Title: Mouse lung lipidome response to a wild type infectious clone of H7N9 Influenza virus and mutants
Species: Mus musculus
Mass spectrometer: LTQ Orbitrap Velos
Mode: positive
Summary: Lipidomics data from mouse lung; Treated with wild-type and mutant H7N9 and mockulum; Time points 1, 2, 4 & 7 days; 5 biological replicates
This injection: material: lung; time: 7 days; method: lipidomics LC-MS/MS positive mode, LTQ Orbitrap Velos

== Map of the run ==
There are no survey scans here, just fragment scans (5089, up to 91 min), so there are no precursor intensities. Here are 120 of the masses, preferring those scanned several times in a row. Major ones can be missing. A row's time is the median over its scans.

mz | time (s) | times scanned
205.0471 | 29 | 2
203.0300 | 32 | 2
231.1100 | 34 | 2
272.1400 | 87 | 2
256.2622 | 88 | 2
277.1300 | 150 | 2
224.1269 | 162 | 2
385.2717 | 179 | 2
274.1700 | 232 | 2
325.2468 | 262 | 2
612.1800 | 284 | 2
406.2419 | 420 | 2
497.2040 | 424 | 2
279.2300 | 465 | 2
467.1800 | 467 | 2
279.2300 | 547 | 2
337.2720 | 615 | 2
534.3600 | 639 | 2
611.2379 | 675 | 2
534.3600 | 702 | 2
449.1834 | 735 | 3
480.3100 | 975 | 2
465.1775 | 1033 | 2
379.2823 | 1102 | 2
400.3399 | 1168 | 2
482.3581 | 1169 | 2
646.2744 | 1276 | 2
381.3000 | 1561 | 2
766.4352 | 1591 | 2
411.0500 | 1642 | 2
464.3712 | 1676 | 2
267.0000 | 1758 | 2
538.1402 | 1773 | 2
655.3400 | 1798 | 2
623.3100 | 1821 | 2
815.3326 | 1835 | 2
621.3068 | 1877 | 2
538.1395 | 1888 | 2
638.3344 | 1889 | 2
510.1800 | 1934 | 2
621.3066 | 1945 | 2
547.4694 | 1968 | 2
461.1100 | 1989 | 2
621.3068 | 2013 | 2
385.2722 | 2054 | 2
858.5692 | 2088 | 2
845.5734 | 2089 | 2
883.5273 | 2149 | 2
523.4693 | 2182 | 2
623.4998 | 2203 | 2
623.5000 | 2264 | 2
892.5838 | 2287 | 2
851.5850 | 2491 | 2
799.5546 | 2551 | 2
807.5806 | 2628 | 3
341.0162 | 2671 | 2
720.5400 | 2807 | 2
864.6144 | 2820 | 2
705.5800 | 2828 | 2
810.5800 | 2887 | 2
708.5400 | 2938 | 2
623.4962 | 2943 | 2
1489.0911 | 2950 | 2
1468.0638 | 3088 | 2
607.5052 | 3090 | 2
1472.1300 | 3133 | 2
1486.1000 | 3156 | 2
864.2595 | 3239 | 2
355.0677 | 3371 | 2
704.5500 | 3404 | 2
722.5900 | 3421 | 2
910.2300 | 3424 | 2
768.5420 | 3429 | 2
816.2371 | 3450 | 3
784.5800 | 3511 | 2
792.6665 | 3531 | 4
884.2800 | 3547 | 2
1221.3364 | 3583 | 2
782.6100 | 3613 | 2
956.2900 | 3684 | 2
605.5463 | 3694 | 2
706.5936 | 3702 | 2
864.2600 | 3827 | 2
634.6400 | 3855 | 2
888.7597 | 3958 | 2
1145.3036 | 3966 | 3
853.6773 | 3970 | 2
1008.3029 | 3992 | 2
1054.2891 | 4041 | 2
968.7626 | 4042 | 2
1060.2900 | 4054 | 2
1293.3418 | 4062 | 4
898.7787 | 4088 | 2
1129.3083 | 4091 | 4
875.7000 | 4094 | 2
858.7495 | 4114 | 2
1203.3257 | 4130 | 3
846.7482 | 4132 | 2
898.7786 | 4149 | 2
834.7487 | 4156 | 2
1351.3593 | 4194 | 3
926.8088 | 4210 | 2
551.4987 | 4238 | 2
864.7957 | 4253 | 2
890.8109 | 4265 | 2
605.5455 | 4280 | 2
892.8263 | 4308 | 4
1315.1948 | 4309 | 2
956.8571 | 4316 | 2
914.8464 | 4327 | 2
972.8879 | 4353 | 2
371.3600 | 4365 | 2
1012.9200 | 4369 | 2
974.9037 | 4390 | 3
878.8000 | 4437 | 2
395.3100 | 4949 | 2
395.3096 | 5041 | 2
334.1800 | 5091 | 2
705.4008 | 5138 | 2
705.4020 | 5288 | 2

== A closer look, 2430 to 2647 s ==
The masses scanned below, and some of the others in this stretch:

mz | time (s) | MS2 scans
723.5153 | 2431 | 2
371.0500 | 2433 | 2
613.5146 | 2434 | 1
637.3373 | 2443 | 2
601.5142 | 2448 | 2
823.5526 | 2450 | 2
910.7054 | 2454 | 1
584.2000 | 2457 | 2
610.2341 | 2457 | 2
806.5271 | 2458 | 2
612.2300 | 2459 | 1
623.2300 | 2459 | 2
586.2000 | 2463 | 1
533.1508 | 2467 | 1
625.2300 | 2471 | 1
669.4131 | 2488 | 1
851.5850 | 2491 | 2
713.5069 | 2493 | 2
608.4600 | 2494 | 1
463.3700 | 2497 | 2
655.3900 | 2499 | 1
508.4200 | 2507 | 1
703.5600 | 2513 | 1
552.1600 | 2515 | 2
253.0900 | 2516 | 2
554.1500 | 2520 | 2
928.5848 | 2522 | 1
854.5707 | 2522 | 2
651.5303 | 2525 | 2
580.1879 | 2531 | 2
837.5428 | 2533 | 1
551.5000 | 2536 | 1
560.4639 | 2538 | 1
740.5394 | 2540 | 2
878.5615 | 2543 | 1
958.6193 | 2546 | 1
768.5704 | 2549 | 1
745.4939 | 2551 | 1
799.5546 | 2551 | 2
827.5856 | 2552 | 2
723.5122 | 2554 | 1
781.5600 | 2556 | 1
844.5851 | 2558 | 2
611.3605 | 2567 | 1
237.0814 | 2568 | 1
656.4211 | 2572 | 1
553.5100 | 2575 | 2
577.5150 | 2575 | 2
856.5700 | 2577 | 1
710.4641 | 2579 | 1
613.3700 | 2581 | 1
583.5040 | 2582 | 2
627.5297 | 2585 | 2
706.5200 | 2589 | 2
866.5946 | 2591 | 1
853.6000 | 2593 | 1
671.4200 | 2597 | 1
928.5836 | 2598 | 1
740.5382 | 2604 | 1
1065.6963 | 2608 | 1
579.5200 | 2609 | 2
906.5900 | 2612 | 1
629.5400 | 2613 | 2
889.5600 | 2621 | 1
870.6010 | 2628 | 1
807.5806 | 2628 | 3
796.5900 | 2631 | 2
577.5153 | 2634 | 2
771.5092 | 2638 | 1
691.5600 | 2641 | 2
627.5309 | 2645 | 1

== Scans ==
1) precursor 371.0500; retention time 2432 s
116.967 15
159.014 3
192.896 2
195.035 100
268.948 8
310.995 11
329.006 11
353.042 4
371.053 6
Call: Ranked ion formulas (unconfirmed): C15H16FN2O4S2+ 0.36. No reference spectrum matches.

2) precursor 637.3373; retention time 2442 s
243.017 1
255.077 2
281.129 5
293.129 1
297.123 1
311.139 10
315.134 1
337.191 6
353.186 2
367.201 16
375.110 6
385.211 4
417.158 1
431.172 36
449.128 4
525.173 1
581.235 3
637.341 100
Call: Ranked ion formulas (unconfirmed): C34H55O7P2+ 0.42. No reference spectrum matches.

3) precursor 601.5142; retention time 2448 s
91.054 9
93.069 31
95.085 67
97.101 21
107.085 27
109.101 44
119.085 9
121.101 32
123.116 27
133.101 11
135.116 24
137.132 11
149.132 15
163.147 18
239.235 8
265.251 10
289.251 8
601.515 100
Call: Assigned product ions: 123.116 C9H15+, 121.101 C9H13+, 109.101 C8H13+, 107.085 C8H11+, 95.085 C7H11+, 93.069 C7H9+. Likely formula C39H70O5 ([M+H-H2O]+, ion C39H69O4+). Class: Glycerolipids.

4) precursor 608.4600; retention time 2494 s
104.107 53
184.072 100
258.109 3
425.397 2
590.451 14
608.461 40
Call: [M+H]+ of LPC 24:0, C32H66NO7P (rule-based lipid annotation). Branching and the place of the chain on the backbone are not determined.

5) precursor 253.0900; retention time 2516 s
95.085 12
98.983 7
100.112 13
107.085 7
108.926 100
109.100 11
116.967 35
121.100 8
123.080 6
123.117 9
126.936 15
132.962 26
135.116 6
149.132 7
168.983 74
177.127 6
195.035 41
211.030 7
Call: Small ions: 149.132 C11H17+, 123.117 C9H15+, 121.100 C9H13+, 109.100 C8H13+, 95.085 C7H11+. No formula scored well. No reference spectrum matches.

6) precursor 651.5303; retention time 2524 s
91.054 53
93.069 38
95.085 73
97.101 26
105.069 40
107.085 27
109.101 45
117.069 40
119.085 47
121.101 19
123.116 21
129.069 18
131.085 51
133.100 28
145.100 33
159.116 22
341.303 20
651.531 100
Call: Assigned ions: 131.085 C10H11+, 95.085 C7H11+, 91.054 C7H7+. Likely formula C43H72O5 ([M+H-H2O]+, ion C43H71O4+). Class: Glycerolipids.

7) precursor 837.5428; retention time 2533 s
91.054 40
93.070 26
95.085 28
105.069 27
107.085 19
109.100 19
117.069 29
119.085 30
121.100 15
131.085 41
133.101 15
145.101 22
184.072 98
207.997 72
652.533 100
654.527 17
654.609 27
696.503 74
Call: The ion is C46H79NO10P+. Class: Glycerophospholipids. The selected precursor is its M+1 isotope peak.

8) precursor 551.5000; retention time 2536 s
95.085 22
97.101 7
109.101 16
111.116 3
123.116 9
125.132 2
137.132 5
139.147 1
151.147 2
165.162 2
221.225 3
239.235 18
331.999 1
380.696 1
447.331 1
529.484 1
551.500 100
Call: Fragment formulas: 239.235 C16H31O+, 109.101 C8H13+, 95.085 C7H11+. The ion is C35H67O4+. Class: Glycerolipids.

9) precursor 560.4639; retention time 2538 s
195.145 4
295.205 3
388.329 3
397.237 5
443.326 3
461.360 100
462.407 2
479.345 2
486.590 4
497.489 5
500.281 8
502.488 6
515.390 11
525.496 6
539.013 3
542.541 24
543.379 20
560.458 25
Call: Ranked ion formulas (unconfirmed): C35H62NO4+ 0.09. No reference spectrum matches.

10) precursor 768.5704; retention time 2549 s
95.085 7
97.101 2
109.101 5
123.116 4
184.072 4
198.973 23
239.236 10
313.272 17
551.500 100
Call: Small ions: 109.101 C8H13+, 95.085 C7H11+. No formula scored well. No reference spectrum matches.

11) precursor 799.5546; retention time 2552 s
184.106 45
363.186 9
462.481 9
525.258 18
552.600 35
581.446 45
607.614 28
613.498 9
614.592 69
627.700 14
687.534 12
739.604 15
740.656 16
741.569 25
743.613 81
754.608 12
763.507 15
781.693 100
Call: Tentative composition C43H80N2O9P+. This ion alone may not settle the call. Some main peaks are unassigned, so the spectrum may be mixed.

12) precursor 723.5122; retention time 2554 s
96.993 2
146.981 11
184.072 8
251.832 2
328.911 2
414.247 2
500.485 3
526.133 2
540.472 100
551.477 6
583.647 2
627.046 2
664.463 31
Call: Tentative composition C38H76O10P+. This ion alone may not settle the call.

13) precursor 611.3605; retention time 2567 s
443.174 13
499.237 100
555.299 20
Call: Precursor loses C4H8 to 555.299. Tentative composition C40H52O3P+.
Possible structures for C40H51O3P [M+H]+ (probability): CC(C)(C)c1ccc(OP(Oc2ccc(-c3ccccc3)cc2)Oc2ccc(C(C)(C)C)cc2C(C)(C)C)c(C(C)(C)C)c1 (in silico) 10%; something else 90%

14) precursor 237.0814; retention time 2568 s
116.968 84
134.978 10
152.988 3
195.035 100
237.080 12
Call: Likely inorganic or metal-containing ion.

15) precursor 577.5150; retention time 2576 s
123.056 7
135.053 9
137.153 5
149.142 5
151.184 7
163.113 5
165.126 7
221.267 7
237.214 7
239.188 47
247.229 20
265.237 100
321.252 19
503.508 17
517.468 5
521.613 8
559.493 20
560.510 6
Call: The ion is C37H69O4+. This scan alone may not settle the call.

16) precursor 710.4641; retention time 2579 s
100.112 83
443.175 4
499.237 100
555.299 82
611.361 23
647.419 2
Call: Ranked ion formulas (unconfirmed): C35H68NO13+ 0.54. Under C35H68NO13+: assigned ions: 555.299 C25H47O13+, 499.237 C21H39O13+. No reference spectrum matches.

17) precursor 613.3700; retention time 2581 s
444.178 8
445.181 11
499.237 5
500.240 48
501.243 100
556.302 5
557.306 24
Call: Ranked ion formulas (unconfirmed): C36H53O8+ 0.54. The first would be C36H52O8 as [M+H]+. Under C36H53O8+: peaks explained: 557.306 C32H45O8+, 501.243 C28H37O8+. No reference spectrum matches.

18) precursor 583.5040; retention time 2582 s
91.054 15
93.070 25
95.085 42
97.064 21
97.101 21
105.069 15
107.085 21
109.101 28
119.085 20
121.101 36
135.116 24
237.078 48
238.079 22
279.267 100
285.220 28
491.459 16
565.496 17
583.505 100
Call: Precursor loses H2O to 565.496. Peaks explained: 279.267 C19H35O+, 95.085 C7H11+. Tentative composition C39H67O3+.

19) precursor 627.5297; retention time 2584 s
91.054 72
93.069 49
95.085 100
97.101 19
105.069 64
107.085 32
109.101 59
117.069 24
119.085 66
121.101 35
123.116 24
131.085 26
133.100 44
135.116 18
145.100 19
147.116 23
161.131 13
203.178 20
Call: Likely formula C41H72O5 ([M+H-H2O]+, ion C41H71O4+). Class: Glycerolipids.

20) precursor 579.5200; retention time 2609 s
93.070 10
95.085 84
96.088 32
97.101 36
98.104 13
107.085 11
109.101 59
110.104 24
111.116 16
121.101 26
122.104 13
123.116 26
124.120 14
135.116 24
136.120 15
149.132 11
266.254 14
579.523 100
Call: Small ions: 123.116 C9H15+, 121.101 C9H13+, 109.101 C8H13+, 97.101 C7H13+, 95.085 C7H11+. No formula scored well. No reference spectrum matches.

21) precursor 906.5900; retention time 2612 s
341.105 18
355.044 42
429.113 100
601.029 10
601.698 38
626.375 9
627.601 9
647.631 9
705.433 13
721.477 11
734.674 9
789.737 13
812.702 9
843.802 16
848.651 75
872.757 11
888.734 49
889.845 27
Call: Tentative composition C47H87NO13P+. The selected precursor is its M+2 isotope peak.

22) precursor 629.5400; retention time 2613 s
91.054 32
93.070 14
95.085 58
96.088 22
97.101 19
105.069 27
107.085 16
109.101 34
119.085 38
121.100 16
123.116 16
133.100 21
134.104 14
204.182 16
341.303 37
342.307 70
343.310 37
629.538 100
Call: Small ions: 119.085 C9H11+, 109.101 C8H13+, 105.069 C8H9+, 95.085 C7H11+, 91.054 C7H7+. Often a marker: 91.054 (benzyl or tropylium); isomers are possible. No formula scored well. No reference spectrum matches.

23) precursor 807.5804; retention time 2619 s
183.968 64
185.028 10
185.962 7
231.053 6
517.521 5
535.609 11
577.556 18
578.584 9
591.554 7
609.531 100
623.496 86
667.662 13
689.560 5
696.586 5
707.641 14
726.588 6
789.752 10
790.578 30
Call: Probably PC 34:2;O2, C42H80NO10P, as [M+NH4]+. This scan alone may not settle the call.

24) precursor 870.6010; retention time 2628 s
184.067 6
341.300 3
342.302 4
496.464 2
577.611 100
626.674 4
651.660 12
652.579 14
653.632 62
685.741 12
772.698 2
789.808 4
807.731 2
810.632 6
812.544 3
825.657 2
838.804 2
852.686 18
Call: Assigned product ions: 652.579 C40H79NO3P+, 651.660 C43H87O3+. Tentative composition C44H89NO13P+.

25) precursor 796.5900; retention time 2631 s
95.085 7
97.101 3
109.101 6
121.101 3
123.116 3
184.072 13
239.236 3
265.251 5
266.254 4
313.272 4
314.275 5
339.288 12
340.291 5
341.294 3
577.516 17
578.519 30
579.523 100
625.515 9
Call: Small ions: 109.101 C8H13+, 95.085 C7H11+. No formula scored well. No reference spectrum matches.

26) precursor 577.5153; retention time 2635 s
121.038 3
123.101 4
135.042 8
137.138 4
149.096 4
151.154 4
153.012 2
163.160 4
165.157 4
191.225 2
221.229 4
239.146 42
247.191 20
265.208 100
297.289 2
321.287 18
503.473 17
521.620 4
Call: The ion is C37H69O4+. This scan alone may not settle the call.

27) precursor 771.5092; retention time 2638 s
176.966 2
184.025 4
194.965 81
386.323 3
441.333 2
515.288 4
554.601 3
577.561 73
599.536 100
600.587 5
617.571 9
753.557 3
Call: Tentative composition C40H77NaO10P+.

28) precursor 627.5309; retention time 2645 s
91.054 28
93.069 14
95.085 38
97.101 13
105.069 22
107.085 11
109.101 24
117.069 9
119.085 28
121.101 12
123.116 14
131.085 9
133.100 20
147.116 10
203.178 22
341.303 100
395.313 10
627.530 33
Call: Tentative composition C41H71O4+.

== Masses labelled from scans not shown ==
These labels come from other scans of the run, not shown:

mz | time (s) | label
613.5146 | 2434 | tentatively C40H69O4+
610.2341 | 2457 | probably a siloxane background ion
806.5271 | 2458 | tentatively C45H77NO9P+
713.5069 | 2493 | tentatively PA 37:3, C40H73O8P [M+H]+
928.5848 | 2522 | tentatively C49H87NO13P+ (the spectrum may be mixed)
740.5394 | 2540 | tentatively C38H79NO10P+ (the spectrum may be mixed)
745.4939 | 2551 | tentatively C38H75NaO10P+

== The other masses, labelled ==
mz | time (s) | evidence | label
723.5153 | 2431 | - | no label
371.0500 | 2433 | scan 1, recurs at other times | no label (perhaps background, or a peak's tail)
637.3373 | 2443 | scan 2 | no label
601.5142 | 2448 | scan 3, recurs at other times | probably C39H70O5 [M+H-H2O]+ (perhaps background, or a peak's tail)
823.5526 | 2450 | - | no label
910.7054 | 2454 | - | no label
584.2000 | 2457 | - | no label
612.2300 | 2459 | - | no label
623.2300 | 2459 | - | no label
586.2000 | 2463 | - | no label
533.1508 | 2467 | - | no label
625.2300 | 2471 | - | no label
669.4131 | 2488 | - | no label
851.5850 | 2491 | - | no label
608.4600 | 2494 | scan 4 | LPC 24:0, C32H66NO7P [M+H]+
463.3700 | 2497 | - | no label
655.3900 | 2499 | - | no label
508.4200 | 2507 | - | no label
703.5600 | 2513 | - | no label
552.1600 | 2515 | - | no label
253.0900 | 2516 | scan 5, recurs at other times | no label (perhaps background, or a peak's tail)
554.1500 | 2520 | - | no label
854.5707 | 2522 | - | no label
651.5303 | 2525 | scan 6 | probably C43H72O5 [M+H-H2O]+
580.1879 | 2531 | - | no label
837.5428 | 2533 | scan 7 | perhaps an isotope peak of C46H79NO10P+
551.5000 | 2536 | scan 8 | C35H67O4+
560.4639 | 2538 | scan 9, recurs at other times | no label (perhaps background, or a peak's tail)
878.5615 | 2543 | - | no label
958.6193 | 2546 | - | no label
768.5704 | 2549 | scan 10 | no label
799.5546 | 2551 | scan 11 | tentatively C43H80N2O9P+ (the spectrum may be mixed)
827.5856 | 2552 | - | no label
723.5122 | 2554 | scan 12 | tentatively C38H76O10P+
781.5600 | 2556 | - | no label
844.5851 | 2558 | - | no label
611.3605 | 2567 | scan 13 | tentatively C40H52O3P+
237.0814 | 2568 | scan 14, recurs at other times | probably an inorganic or metal-containing ion (perhaps background, or a peak's tail)
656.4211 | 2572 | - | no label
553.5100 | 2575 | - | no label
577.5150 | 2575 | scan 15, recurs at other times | probably C37H69O4+ (perhaps background, or a peak's tail)
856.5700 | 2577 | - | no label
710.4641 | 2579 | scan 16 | no label
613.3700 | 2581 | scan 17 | no label
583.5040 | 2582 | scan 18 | tentatively C39H67O3+
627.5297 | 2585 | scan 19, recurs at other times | probably C41H72O5 [M+H-H2O]+ (perhaps background, or a peak's tail)
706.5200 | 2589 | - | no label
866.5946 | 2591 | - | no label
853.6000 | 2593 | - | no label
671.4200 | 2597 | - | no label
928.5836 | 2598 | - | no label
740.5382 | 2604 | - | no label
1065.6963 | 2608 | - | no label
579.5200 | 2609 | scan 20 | no label
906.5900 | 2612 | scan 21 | perhaps an isotope peak of C47H87NO13P+
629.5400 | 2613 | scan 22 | no label
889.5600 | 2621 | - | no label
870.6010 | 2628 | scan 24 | tentatively C44H89NO13P+
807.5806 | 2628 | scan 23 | likely PC 34:2;O2, C42H80NO10P [M+NH4]+
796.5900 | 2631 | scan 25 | no label
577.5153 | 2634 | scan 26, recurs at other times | probably C37H69O4+ (perhaps background, or a peak's tail)
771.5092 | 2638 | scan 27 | tentatively C40H77NaO10P+
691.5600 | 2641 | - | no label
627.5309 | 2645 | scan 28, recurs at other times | tentatively C41H71O4+ (perhaps background, or a peak's tail)